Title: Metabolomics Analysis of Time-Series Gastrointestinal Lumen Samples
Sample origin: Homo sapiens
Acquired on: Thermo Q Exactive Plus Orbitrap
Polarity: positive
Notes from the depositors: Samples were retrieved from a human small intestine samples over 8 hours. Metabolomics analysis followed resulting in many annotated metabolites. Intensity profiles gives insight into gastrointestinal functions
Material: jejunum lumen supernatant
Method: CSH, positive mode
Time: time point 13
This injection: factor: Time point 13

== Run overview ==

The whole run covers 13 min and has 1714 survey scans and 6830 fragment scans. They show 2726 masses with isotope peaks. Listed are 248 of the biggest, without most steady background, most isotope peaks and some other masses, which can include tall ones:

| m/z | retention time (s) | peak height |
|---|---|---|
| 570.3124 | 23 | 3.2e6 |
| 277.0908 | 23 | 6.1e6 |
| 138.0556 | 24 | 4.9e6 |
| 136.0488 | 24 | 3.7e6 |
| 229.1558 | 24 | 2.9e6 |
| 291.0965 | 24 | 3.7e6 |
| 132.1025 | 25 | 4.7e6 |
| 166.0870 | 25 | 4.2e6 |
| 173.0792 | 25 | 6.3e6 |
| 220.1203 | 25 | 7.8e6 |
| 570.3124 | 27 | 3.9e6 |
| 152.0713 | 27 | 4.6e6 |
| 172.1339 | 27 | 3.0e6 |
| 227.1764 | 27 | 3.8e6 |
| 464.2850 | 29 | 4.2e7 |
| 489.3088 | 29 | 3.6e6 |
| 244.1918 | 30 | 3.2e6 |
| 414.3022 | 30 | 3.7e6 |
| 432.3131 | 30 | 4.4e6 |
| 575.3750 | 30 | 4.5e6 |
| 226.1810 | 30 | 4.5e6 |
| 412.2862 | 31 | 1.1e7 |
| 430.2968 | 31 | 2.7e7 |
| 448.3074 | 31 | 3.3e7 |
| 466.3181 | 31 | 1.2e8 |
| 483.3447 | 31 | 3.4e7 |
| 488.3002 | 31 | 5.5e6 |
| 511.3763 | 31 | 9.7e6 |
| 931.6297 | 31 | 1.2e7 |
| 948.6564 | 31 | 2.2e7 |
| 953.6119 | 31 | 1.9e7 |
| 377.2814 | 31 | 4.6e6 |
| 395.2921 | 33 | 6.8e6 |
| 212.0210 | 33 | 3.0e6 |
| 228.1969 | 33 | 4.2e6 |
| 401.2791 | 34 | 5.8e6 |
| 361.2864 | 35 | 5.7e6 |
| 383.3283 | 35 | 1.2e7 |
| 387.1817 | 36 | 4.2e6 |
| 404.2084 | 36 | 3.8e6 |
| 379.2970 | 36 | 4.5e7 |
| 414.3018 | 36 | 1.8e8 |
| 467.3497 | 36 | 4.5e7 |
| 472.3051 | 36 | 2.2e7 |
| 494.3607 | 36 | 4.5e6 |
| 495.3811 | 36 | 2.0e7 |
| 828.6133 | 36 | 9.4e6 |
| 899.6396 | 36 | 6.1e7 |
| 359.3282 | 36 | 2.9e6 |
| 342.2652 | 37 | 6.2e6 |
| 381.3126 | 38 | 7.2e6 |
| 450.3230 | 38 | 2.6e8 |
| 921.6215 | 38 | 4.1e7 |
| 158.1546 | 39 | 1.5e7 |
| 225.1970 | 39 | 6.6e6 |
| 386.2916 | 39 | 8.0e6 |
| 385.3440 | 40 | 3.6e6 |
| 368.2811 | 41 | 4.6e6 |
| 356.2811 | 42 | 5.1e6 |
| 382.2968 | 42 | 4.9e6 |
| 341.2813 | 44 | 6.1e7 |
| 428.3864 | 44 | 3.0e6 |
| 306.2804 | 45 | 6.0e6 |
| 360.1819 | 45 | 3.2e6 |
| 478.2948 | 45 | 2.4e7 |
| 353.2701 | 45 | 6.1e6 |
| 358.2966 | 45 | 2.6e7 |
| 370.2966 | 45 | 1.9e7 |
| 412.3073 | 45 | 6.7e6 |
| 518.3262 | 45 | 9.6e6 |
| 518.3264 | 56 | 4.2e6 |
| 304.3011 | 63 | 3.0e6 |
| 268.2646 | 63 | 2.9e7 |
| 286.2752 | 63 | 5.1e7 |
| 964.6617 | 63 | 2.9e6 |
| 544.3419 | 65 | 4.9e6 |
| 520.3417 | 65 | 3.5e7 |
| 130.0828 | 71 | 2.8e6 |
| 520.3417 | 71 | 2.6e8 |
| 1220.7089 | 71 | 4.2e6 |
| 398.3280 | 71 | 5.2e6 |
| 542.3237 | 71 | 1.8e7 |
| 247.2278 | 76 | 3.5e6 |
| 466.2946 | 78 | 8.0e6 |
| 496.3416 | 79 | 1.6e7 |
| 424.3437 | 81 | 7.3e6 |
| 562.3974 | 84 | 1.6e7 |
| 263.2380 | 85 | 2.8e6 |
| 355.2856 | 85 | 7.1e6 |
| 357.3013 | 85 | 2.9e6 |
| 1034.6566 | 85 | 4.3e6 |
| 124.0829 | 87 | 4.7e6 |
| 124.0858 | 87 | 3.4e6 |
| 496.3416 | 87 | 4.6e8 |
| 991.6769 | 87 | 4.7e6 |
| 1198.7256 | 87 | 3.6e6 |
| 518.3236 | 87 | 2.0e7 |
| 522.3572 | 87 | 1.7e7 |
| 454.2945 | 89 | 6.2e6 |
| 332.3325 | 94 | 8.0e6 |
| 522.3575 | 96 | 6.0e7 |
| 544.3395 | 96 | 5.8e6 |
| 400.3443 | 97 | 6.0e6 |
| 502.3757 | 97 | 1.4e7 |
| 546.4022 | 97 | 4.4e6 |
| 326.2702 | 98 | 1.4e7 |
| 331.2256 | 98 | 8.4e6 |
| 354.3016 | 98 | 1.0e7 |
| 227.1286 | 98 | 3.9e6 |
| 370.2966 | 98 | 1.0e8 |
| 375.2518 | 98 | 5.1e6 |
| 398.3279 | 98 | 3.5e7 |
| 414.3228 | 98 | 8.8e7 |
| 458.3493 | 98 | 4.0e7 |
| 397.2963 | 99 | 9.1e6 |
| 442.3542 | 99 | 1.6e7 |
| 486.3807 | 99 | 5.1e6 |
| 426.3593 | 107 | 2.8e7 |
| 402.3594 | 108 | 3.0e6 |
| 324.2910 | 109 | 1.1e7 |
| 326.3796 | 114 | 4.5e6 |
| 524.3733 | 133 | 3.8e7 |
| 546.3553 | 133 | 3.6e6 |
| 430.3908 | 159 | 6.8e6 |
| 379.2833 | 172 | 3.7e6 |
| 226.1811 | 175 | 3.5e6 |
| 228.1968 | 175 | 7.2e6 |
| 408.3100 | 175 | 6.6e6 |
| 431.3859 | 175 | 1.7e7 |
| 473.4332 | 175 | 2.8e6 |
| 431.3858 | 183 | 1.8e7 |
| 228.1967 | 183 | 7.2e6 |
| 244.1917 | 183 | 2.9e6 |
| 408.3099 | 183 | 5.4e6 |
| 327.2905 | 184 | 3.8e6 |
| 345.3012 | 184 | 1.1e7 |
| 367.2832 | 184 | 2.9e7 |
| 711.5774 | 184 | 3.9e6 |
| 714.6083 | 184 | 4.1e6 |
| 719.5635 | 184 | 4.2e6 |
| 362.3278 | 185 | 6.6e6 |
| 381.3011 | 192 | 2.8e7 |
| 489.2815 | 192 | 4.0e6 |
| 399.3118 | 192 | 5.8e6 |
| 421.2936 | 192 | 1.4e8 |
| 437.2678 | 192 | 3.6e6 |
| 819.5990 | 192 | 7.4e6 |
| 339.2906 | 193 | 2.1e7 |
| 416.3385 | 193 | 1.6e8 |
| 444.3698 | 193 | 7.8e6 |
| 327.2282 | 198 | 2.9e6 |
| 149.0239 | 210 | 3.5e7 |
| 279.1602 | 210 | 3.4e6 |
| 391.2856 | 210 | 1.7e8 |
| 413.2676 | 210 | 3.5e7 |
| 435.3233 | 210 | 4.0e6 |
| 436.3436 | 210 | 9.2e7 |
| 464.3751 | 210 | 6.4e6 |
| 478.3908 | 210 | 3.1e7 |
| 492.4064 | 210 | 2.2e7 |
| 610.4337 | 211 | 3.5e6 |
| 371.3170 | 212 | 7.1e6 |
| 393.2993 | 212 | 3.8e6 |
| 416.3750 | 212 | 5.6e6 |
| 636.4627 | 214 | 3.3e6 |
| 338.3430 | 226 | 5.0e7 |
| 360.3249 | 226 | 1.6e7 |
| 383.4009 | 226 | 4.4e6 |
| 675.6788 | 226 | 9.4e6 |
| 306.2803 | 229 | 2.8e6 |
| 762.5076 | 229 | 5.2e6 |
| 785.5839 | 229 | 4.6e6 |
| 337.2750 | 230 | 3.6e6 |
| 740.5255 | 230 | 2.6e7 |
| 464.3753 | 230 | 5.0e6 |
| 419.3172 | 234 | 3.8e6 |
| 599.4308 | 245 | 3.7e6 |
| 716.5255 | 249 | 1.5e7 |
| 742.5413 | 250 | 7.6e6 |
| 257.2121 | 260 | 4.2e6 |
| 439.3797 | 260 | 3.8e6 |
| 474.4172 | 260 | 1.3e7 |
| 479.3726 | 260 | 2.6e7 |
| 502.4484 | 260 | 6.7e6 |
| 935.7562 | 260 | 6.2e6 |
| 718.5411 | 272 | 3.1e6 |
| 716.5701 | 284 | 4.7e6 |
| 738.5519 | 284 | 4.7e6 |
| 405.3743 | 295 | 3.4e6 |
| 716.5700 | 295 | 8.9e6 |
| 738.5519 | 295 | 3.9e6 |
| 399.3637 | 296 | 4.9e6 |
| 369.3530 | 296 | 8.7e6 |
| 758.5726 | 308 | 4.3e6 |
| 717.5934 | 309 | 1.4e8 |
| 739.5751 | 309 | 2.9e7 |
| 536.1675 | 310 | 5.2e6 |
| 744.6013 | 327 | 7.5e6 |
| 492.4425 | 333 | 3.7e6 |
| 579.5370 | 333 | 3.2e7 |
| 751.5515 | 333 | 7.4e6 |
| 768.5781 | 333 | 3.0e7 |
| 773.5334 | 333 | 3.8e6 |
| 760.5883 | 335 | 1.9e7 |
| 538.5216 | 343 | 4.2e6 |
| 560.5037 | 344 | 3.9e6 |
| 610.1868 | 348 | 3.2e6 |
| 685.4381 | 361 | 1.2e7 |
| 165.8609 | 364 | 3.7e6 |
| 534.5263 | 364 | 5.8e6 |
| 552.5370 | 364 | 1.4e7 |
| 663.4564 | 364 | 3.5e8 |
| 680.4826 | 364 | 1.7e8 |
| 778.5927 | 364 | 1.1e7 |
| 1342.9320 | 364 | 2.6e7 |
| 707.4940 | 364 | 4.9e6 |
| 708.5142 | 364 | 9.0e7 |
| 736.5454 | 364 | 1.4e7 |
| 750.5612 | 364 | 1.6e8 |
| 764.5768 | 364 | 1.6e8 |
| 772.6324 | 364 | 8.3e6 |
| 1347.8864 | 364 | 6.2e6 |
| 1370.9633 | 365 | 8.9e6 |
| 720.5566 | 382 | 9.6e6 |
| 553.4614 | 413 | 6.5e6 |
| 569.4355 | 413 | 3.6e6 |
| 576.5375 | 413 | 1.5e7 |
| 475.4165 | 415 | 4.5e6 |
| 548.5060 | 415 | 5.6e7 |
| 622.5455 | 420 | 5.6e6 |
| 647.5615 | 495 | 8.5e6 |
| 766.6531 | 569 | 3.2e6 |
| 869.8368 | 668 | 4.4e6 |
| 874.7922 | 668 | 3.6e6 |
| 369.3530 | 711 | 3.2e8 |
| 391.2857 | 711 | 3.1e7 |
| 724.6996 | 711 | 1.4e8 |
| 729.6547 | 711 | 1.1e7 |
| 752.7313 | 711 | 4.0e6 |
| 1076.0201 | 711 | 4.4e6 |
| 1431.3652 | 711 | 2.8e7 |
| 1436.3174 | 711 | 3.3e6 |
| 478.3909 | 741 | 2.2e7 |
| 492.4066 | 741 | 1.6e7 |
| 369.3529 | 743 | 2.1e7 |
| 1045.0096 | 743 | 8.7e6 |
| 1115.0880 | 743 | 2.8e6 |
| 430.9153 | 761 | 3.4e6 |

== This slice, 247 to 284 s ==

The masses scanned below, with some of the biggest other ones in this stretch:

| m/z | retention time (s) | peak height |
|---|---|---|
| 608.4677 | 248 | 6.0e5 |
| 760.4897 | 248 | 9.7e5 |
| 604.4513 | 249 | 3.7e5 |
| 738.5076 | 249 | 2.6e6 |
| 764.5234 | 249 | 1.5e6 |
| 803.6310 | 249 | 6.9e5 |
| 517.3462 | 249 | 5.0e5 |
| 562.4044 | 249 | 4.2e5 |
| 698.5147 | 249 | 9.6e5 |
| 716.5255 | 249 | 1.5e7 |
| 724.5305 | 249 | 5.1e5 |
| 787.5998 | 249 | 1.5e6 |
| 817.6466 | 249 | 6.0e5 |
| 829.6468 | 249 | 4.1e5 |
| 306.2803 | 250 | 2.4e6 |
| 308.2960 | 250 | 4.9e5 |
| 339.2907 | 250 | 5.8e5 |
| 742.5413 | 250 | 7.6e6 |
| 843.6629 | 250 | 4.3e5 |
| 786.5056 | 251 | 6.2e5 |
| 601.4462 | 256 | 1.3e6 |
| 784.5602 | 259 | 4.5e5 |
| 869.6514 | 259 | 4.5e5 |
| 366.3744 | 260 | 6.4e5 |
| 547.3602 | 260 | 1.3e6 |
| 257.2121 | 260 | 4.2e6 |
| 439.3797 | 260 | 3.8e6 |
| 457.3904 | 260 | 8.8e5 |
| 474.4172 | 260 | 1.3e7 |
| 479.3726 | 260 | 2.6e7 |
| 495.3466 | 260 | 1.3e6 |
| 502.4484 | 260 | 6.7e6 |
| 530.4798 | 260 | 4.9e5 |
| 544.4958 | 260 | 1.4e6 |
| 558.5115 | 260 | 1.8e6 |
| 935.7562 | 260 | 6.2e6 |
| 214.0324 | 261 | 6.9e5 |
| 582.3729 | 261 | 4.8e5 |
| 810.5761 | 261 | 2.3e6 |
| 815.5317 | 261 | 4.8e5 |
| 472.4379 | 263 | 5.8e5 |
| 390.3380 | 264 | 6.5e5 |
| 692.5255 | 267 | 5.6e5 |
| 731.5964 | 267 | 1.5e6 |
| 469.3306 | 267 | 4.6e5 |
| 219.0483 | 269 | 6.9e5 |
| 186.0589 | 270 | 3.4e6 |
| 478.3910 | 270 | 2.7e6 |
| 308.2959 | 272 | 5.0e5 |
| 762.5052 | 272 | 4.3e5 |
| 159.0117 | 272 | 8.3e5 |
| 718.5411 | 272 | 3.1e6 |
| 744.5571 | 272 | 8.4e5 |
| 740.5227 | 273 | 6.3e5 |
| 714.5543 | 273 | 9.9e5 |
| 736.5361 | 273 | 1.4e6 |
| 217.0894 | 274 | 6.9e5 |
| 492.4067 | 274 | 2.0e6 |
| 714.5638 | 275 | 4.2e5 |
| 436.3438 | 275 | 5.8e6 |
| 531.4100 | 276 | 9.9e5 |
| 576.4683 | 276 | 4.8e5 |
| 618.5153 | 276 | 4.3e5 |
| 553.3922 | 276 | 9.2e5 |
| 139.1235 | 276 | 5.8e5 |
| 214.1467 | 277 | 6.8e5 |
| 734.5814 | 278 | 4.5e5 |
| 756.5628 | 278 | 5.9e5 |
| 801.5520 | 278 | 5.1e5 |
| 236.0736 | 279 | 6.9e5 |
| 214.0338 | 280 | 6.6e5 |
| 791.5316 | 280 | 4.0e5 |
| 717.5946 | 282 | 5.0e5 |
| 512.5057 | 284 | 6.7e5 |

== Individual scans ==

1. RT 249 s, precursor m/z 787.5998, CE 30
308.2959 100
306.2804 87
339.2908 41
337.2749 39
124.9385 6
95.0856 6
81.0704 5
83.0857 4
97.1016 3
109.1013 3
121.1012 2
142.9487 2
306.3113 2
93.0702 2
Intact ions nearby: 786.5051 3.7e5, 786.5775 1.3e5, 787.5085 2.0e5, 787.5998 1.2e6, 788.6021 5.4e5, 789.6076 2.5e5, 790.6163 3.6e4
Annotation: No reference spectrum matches. No formula scored well. Low-mass fragments fit 95.0856 C7H11+, 81.0704 C6H9+.

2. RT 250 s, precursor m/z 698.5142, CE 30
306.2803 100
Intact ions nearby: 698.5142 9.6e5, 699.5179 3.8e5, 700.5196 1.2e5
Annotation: Tentatively the lipid PE 34:2 (C39H74NO8P, [M+H-H2O]+). This ion alone may not settle the call.

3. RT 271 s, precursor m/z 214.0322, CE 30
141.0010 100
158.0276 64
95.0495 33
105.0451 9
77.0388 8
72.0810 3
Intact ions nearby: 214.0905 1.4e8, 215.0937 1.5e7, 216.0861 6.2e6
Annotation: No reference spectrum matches. No formula scored well. The spectrum may be mixed.

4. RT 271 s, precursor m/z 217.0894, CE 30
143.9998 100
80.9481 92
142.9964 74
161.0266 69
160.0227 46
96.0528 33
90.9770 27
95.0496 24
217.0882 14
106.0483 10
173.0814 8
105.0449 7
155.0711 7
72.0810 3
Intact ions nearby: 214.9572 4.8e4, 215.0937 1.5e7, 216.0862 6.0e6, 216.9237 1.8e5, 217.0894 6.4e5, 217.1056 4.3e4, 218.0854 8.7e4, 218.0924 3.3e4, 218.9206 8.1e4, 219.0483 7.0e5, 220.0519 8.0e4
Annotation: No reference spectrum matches. No formula scored well. Losses from the precursor: C4H8 to 161.0266. Low-mass fragments fit 155.0711 C8H11O3+, 95.0496 C6H7O+.

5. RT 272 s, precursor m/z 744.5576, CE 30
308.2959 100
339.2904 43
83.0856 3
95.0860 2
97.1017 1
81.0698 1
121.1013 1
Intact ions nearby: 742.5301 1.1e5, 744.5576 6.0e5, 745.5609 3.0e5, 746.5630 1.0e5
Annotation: Assigned ions: 339.2904 C21H39O3+, 308.2959 C20H38NO+. Ion C41H79NO8P+, likely [M+H]+ of C41H78NO8P; structure open.

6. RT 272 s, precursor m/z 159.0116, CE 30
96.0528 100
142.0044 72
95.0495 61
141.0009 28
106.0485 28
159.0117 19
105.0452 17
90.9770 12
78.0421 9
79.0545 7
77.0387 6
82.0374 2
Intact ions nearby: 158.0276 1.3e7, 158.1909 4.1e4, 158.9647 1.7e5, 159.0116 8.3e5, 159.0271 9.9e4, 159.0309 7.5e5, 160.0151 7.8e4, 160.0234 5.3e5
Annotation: Assigned product ions: 141.0009 C6H5O2S+, 95.0495 C6H7O+, 79.0545 C6H7+, 77.0387 C6H5+. Ion formula C6H7O3S+; adduct and structure open. Much of the strong signal is not assigned to this ion. The spectrum may be mixed.

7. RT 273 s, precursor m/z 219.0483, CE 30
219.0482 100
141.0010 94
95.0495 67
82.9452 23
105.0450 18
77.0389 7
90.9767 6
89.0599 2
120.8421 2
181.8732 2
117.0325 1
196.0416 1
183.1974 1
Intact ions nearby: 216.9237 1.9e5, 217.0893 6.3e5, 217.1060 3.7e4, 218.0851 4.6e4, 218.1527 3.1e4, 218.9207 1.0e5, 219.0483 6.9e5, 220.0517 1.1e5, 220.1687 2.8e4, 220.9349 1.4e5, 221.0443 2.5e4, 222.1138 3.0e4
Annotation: Fragments: 141.0010 C6H5O2S+, 95.0495 C6H7O+, 77.0389 C6H5+. Likely Diphenylsulfone, O=S(=O)(c1ccccc1)c1ccccc1 (C12H10O2S, [M+H]+).
Chance of each structure for C12H10O2S [M+H]+: 88% Diphenylsulfone, O=S(=O)(c1ccccc1)c1ccccc1; 12% not listed

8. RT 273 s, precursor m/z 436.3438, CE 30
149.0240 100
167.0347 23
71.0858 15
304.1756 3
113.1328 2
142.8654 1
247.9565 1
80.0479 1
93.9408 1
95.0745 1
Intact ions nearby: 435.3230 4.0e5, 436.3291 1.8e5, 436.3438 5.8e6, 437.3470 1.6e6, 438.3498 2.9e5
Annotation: Fragment formulas: 167.0347 C8H7O4+, 149.0240 C8H5O3+. Ion C26H46NO4+, likely [M+NH4]+ of C26H42O4; structure open.
Chance of each structure for C26H42O4 [M+NH4]+: 11% Dinonyl phthalate, CCCCCCCCCOC(=O)c1ccccc1C(=O)OCCCCCCCCC; 5% Octyl decyl phthalate, CCCCCCCCCCOC(=O)c1ccccc1C(=O)OCCCCCCCC; 4% 1-O-heptyl 2-O-undecyl benzene-1,2-dicarboxylate, CCCCCCCCCCCOC(=O)c1ccccc1C(=O)OCCCCCCC; 3% bis(2-ethylheptyl) benzene-1,2-dicarboxylate, CCCCCC(CC)COC(=O)c1ccccc1C(=O)OCC(CC)CCCCC; 77% not listed

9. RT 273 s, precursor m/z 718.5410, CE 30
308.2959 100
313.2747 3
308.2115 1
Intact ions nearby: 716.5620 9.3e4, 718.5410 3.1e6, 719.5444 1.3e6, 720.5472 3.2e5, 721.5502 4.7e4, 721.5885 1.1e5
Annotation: [M+H]+ of C39H76NO8P; a weak lead is CCCCCCC=CCCCCCCCCCC(=O)NCCOP(=O)(O)OCC(COCCCCCCCCCCCCCC)OC(C)=O or something close to it.

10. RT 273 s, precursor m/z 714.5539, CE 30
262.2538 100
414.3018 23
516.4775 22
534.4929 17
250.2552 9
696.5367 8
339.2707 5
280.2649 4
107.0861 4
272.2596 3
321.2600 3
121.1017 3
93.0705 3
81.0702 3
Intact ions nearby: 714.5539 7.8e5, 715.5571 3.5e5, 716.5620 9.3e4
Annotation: Fragment formulas: 280.2649 C18H34NO+, 262.2538 C18H32N+. Tentatively the lipid HexCer 34:2;O3 (C40H75NO9, [M+H]+).

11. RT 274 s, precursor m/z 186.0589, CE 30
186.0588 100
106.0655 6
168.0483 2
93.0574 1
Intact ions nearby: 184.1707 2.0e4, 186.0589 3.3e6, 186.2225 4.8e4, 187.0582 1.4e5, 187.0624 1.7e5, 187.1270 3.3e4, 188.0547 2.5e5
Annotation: Ion formula probably C8H12NO2S+. The call may need more than this one scan.

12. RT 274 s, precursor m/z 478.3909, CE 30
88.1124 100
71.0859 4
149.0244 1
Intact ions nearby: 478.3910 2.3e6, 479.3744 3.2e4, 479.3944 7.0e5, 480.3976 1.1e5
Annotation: Ion formula probably C29H52NO4+.

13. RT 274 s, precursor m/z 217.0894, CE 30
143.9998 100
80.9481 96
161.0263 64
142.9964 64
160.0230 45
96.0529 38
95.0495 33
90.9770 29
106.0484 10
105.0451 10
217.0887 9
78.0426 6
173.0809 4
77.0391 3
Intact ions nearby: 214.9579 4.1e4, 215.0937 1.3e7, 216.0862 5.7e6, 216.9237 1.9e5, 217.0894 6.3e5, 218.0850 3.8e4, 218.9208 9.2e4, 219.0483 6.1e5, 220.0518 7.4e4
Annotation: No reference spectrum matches. No formula scored well. Losses from the precursor: C4H8 to 161.0263. Low-mass fragments fit 95.0495 C6H7O+.

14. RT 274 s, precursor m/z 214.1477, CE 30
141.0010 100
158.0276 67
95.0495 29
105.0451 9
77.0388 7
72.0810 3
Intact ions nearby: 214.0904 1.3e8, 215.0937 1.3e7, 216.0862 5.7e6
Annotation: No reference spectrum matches. No formula scored well. The spectrum may be mixed.

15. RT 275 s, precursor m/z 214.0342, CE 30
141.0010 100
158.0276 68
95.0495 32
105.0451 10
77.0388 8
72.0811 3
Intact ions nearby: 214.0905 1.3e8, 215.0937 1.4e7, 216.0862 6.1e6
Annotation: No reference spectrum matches. Tentative formulas, best first: C9H9FNO2S+, score 0.13. The spectrum may be mixed.

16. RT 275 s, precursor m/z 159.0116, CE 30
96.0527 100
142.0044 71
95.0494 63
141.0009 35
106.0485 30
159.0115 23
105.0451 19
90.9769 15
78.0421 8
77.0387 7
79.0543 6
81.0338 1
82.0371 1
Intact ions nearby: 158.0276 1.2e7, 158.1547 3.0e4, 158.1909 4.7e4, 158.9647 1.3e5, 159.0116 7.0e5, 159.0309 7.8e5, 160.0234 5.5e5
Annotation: Assigned product ions: 141.0009 C6H5O2S+, 95.0494 C6H7O+. Ion formula C6H7O3S+; adduct and structure open. Much of the strong signal is not assigned to this ion. The spectrum may be mixed.

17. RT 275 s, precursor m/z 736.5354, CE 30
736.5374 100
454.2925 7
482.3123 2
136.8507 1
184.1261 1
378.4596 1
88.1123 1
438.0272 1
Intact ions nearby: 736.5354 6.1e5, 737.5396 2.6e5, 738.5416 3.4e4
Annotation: Appears at about the same time as scan 10, and the two masses fit one molecule, C40H75NO9, as [M+H]+ there and [M+Na]+ here. Tentatively the lipid HexCer 34:2;O3 (C40H75NO9, [M+Na]+). This ion alone may not settle the call.

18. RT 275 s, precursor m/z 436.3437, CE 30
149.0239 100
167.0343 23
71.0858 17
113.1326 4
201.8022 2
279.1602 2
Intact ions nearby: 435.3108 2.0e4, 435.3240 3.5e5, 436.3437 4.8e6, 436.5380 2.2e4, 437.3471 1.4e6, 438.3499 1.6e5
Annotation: Peaks explained: 167.0343 C8H7O4+, 149.0239 C8H5O3+, 71.0858 C5H11+. Ion C26H46NO4+, likely [M+NH4]+ of C26H42O4; structure open.
Chance of each structure for C26H42O4 [M+NH4]+: 11% Dinonyl phthalate, CCCCCCCCCOC(=O)c1ccccc1C(=O)OCCCCCCCCC; 5% Octyl decyl phthalate, CCCCCCCCCCOC(=O)c1ccccc1C(=O)OCCCCCCCC; 4% 1-O-heptyl 2-O-undecyl benzene-1,2-dicarboxylate, CCCCCCCCCCCOC(=O)c1ccccc1C(=O)OCCCCCCC; 3% bis(2-ethylheptyl) benzene-1,2-dicarboxylate, CCCCCC(CC)COC(=O)c1ccccc1C(=O)OCC(CC)CCCCC; 77% not listed

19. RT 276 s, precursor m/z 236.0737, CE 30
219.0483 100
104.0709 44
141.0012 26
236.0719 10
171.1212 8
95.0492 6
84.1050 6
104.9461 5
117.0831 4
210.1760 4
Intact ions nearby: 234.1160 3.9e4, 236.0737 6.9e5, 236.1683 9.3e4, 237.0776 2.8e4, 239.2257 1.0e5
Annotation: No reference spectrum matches. No formula scored well. Low-mass fragments fit 104.0709 C4H10NO2+, 95.0492 C6H7O+.

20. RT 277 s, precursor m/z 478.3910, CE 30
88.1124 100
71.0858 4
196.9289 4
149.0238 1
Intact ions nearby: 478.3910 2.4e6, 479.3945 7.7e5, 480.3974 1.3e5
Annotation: Fragments: 88.1124 C5H14N+, 71.0858 C5H11+. Ion formula probably C29H52NO4+.

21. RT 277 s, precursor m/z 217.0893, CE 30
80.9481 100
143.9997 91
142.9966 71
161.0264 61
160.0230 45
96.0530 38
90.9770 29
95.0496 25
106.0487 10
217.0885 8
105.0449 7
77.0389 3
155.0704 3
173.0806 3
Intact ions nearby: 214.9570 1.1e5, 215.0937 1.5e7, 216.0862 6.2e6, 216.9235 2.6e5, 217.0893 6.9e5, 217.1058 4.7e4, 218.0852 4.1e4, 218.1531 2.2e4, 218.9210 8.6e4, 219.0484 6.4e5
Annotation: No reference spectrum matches. No formula scored well. Losses from the precursor: C4H8 to 161.0264. Low-mass fragments fit 95.0496 C6H7O+.

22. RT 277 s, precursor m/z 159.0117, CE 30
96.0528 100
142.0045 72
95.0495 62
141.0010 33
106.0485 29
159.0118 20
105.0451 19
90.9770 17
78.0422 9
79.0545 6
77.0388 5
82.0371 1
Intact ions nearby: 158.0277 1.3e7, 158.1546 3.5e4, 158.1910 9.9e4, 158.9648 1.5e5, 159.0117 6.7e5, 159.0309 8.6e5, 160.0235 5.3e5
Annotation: Ion formula C6H7O3S+; adduct and structure open. Much of the strong signal is not assigned to this ion. The spectrum may be mixed.

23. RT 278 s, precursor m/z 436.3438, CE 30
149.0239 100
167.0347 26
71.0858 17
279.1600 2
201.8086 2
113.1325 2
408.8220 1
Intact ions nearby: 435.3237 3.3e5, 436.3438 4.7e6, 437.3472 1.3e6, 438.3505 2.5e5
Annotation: Fragments: 167.0347 C8H7O4+, 149.0239 C8H5O3+, 71.0858 C5H11+. Ion C26H46NO4+, likely [M+NH4]+ of C26H42O4; structure open.
Chance of each structure for C26H42O4 [M+NH4]+: 11% Dinonyl phthalate, CCCCCCCCCOC(=O)c1ccccc1C(=O)OCCCCCCCCC; 5% Octyl decyl phthalate, CCCCCCCCCCOC(=O)c1ccccc1C(=O)OCCCCCCCC; 4% 1-O-heptyl 2-O-undecyl benzene-1,2-dicarboxylate, CCCCCCCCCCCOC(=O)c1ccccc1C(=O)OCCCCCCC; 3% bis(2-ethylheptyl) benzene-1,2-dicarboxylate, CCCCCC(CC)COC(=O)c1ccccc1C(=O)OCC(CC)CCCCC; 77% not listed

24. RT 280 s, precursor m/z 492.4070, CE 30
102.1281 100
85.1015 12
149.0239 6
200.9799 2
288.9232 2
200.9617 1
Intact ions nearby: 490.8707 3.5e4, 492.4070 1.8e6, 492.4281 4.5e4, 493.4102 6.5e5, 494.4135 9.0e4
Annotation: Peaks explained: 149.0239 C8H5O3+, 85.1015 C6H13+. Ion formula probably C30H54NO4+.

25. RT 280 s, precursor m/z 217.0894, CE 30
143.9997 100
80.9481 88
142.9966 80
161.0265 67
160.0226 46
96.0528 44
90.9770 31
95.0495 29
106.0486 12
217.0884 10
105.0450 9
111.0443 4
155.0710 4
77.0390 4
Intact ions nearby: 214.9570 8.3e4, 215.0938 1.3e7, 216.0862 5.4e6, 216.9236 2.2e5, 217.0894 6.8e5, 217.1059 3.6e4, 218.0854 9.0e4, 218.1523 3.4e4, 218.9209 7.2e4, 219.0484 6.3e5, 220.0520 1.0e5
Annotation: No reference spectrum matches. No formula scored well. Losses from the precursor: C4H8 to 161.0265. Low-mass fragments fit 95.0495 C6H7O+.

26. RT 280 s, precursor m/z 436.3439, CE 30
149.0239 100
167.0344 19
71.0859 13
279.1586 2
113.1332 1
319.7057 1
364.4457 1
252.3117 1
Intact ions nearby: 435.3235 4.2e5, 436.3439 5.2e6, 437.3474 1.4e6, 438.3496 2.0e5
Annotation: Fragments: 167.0344 C8H7O4+, 149.0239 C8H5O3+. Ion C26H46NO4+, likely [M+NH4]+ of C26H42O4; structure open.
Chance of each structure for C26H42O4 [M+NH4]+: 11% Dinonyl phthalate, CCCCCCCCCOC(=O)c1ccccc1C(=O)OCCCCCCCCC; 5% Octyl decyl phthalate, CCCCCCCCCCOC(=O)c1ccccc1C(=O)OCCCCCCCC; 4% 1-O-heptyl 2-O-undecyl benzene-1,2-dicarboxylate, CCCCCCCCCCCOC(=O)c1ccccc1C(=O)OCCCCCCC; 3% bis(2-ethylheptyl) benzene-1,2-dicarboxylate, CCCCCC(CC)COC(=O)c1ccccc1C(=O)OCC(CC)CCCCC; 77% not listed

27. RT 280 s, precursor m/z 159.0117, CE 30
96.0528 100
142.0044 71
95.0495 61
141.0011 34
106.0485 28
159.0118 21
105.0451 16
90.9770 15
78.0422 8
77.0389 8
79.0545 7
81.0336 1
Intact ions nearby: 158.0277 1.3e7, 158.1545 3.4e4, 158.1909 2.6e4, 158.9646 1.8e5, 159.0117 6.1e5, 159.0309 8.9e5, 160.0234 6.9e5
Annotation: Assigned ions: 141.0011 C6H5O2S+, 95.0495 C6H7O+, 77.0389 C6H5+. Ion formula C6H7O3S+; adduct and structure open. Much of the strong signal is not assigned to this ion. The spectrum may be mixed.

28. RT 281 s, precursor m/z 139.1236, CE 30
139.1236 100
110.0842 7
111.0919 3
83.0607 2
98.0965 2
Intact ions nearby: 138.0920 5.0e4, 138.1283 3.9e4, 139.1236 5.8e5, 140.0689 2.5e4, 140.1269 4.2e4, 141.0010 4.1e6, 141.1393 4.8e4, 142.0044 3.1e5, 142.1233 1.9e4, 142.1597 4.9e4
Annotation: Peaks explained: 111.0919 C6H11N2+, 98.0965 C6H12N+, 83.0607 C4H7N2+. Ion C8H15N2+, likely [M+H]+ of C8H14N2; structure open.

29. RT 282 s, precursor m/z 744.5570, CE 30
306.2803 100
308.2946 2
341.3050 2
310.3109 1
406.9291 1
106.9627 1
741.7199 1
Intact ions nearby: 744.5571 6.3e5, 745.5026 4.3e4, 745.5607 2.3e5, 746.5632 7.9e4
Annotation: [M+H]+ of C41H78NO8P; a weak lead is CCCCCC=CCC=CCCCCCCCC(=O)NCCOP(=O)(O)OCC(COCCCCCCCCCCCCCCCC)OC(C)=O or something close to it.
Chance of each structure for C41H78NO8P [M+H]+: 16% CCCCCC=CCC=CCCCCCCCC(=O)NCCOP(=O)(O)OCC(COCCCCCCCCCCCCCCCC)OC(C)=O; 15% CCCCCC=CCC=CCCCCCCCC(=O)NCCOP(=O)(O)OCC(O)COC(=O)CCCCCCCCCCCCCCCCC; 13% CCCCCC=CCC=CCCCCCCCC(=O)NCCOP(=O)(O)OCC(COCCCCCCCCCCCCC(C)C)OC(=O)CC; 9% CCCCCC=CCC=CCCCCCCCC(=O)NCCOP(=O)(O)OCC(COCCCCCCCCCCCCCC)OC(=O)CCC; 47% not listed

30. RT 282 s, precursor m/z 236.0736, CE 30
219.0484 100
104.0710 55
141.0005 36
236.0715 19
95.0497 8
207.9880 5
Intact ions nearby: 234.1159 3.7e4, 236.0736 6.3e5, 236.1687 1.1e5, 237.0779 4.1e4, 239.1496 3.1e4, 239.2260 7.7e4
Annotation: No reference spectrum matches. No formula scored well. Low-mass fragments fit 104.0710 C4H10NO2+, 95.0497 C6H7O+.

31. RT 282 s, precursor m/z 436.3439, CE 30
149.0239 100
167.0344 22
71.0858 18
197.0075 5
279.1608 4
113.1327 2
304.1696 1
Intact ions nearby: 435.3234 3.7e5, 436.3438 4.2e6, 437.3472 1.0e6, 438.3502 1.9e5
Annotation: Assigned product ions: 167.0344 C8H7O4+, 149.0239 C8H5O3+, 71.0858 C5H11+. Ion C26H46NO4+, likely [M+NH4]+ of C26H42O4; structure open.
Chance of each structure for C26H42O4 [M+NH4]+: 11% Dinonyl phthalate, CCCCCCCCCOC(=O)c1ccccc1C(=O)OCCCCCCCCC; 5% Octyl decyl phthalate, CCCCCCCCCCOC(=O)c1ccccc1C(=O)OCCCCCCCC; 4% 1-O-heptyl 2-O-undecyl benzene-1,2-dicarboxylate, CCCCCCCCCCCOC(=O)c1ccccc1C(=O)OCCCCCCC; 3% bis(2-ethylheptyl) benzene-1,2-dicarboxylate, CCCCCC(CC)COC(=O)c1ccccc1C(=O)OCC(CC)CCCCC; 77% not listed

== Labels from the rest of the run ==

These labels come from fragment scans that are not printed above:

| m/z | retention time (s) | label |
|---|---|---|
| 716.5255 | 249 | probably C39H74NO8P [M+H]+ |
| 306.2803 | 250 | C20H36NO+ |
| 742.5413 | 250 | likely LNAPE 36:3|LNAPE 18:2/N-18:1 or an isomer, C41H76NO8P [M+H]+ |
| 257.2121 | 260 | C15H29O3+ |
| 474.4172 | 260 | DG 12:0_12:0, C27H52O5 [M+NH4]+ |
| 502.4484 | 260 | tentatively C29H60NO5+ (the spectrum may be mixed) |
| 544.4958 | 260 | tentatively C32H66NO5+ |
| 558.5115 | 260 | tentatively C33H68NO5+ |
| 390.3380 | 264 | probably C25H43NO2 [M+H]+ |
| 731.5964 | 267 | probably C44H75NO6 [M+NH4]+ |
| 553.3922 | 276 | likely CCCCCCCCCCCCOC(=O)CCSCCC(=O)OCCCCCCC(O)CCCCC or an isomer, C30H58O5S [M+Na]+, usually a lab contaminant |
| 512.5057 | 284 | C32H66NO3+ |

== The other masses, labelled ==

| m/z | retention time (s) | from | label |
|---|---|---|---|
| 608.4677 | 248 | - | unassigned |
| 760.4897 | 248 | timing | probably [M+2Na-H]+ of the molecule that gives 698.5147 (tentatively PE 34:2) |
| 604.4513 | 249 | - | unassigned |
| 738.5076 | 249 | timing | probably [M+Na]+ of the molecule that gives 716.5255 (C39H74NO8P) |
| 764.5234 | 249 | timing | probably [M+Na]+ of the molecule that gives 742.5413 (likely LNAPE 36:3|LNAPE 18:2/N-18:1 or an isomer) |
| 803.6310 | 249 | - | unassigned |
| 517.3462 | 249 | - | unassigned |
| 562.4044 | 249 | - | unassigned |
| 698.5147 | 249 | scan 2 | tentatively PE 34:2, C39H74NO8P [M+H-H2O]+ |
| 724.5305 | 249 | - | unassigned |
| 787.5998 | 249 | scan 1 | unassigned |
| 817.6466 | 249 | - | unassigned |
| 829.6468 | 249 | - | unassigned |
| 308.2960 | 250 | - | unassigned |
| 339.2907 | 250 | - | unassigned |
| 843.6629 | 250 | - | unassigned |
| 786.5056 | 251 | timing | probably [M+2Na-H]+ of the molecule that gives 742.5413 (likely LNAPE 36:3|LNAPE 18:2/N-18:1 or an isomer) |
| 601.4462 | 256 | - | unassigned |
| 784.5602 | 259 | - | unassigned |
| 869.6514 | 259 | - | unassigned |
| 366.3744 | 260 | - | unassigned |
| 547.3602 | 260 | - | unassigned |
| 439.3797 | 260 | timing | probably [M+H-H2O]+ of the molecule that gives 474.4172 (DG 12:0_12:0) |
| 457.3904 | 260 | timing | probably [M+H]+ of the molecule that gives 474.4172 (DG 12:0_12:0) |
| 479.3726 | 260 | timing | probably [M+Na]+ of the molecule that gives 474.4172 (DG 12:0_12:0) |
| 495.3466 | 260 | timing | probably [M+K]+ of the molecule that gives 474.4172 (DG 12:0_12:0) |
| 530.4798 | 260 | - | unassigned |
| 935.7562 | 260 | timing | probably [2M+Na]+ of the molecule that gives 474.4172 (DG 12:0_12:0) |
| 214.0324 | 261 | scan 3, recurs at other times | unassigned (perhaps background, or a peak's tail) |
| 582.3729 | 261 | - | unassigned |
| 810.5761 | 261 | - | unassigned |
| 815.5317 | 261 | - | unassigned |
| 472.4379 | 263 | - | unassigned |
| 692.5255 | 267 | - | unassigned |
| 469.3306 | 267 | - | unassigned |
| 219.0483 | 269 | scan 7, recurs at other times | likely Diphenylsulfone, C12H10O2S [M+H]+, usually a lab contaminant (perhaps background, or a peak's tail) |
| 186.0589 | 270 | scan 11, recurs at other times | tentatively C8H12NO2S+ (perhaps background, or a peak's tail) |
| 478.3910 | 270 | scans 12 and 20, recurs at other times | tentatively C29H52NO4+ (perhaps background, or a peak's tail) |
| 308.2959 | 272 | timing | probably an in-source fragment of the molecule that gives 718.5411 (C39H76NO8P) |
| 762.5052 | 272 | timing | probably [M+2Na-H]+ of the molecule that gives 718.5411 (C39H76NO8P) |
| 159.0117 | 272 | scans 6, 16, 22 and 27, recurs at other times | probably C6H7O3S+ (the spectrum may be mixed) (perhaps background, or a peak's tail) |
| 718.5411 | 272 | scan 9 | tentatively CCCCCCC=CCCCCCCCCCC(=O)NCCOP(=O)(O)OCC(COCCCCCCCCCCCCCC)OC(C)=O or an isomer, C39H76NO8P [M+H]+ |
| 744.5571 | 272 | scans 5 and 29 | tentatively CCCCCC=CCC=CCCCCCCCC(=O)NCCOP(=O)(O)OCC(COCCCCCCCCCCCCCCCC)OC(C)=O or an isomer, C41H78NO8P [M+H]+ |
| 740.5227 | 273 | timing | probably [M+Na]+ of the molecule that gives 718.5411 (C39H76NO8P) |
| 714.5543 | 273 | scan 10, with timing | probably [M+H]+ of the molecule that gives 736.5361 (tentatively HexCer 34:2;O3) |
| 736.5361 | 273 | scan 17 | tentatively HexCer 34:2;O3, C40H75NO9 [M+Na]+ |
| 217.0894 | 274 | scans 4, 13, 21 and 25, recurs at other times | unassigned (perhaps background, or a peak's tail) |
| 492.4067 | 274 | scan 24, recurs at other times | tentatively C30H54NO4+ (perhaps background, or a peak's tail) |
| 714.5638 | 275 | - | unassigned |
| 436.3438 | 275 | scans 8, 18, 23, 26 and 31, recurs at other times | probably C26H42O4 [M+NH4]+ (perhaps background, or a peak's tail) |
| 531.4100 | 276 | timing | probably [M+H]+ of the molecule that gives 553.3922 (likely CCCCCCCCCCCCOC(=O)CCSCCC(=O)OCCCCCCC(O)CCCCC or an isomer), usually a lab contaminant |
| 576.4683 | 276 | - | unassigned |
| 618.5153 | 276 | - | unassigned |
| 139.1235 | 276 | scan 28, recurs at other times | probably C8H14N2 [M+H]+ (perhaps background, or a peak's tail) |
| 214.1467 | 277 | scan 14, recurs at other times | unassigned (perhaps background, or a peak's tail) |
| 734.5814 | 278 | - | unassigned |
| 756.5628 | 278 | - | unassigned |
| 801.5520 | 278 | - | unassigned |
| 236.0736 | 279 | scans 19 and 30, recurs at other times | unassigned (perhaps background, or a peak's tail) |
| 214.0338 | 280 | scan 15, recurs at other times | unassigned (perhaps background, or a peak's tail) |
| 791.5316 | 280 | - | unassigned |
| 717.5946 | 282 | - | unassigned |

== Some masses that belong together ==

- At 249 s, 2 masses probably come from one molecule, tentatively PE 34:2 (C39H74NO8P): 698.5147 [M+H-H2O]+ and 760.4897 [M+2Na-H]+.
- At 249 s, 2 masses probably come from one molecule, C39H74NO8P: 716.5255 [M+H]+ and 738.5076 [M+Na]+.
- At 250 s, 3 masses probably come from one molecule, likely LNAPE 36:3|LNAPE 18:2/N-18:1 or an isomer (C41H76NO8P): 742.5413 [M+H]+, 764.5234 [M+Na]+ and 786.5056 [M+2Na-H]+.
- At 260 s, 6 masses probably come from one molecule, DG 12:0_12:0 (C27H52O5): 474.4172 [M+NH4]+, 457.3904 [M+H]+, 479.3726 [M+Na]+, 495.3466 [M+K]+, 439.3797 [M+H-H2O]+ and 935.7562 [2M+Na]+.
- At 272 s, 4 masses probably come from one molecule, tentatively CCCCCCC=CCCCCCCCCCC(=O)NCCOP(=O)(O)OCC(COCCCCCCCCCCCCCC)OC(C)=O or an isomer (C39H76NO8P): 718.5411 [M+H]+, 740.5227 [M+Na]+, 762.5052 [M+2Na-H]+ and 308.2959 fragment.
- At 273 s, 2 masses probably come from one molecule, tentatively HexCer 34:2;O3 (C40H75NO9): 736.5361 [M+Na]+ and 714.5543 [M+H]+.
- At 276 s, 2 masses probably come from one molecule, likely CCCCCCCCCCCCOC(=O)CCSCCC(=O)OCCCCCCC(O)CCCCC or an isomer (C30H58O5S), usually a lab contaminant: 553.3922 [M+Na]+ and 531.4100 [M+H]+.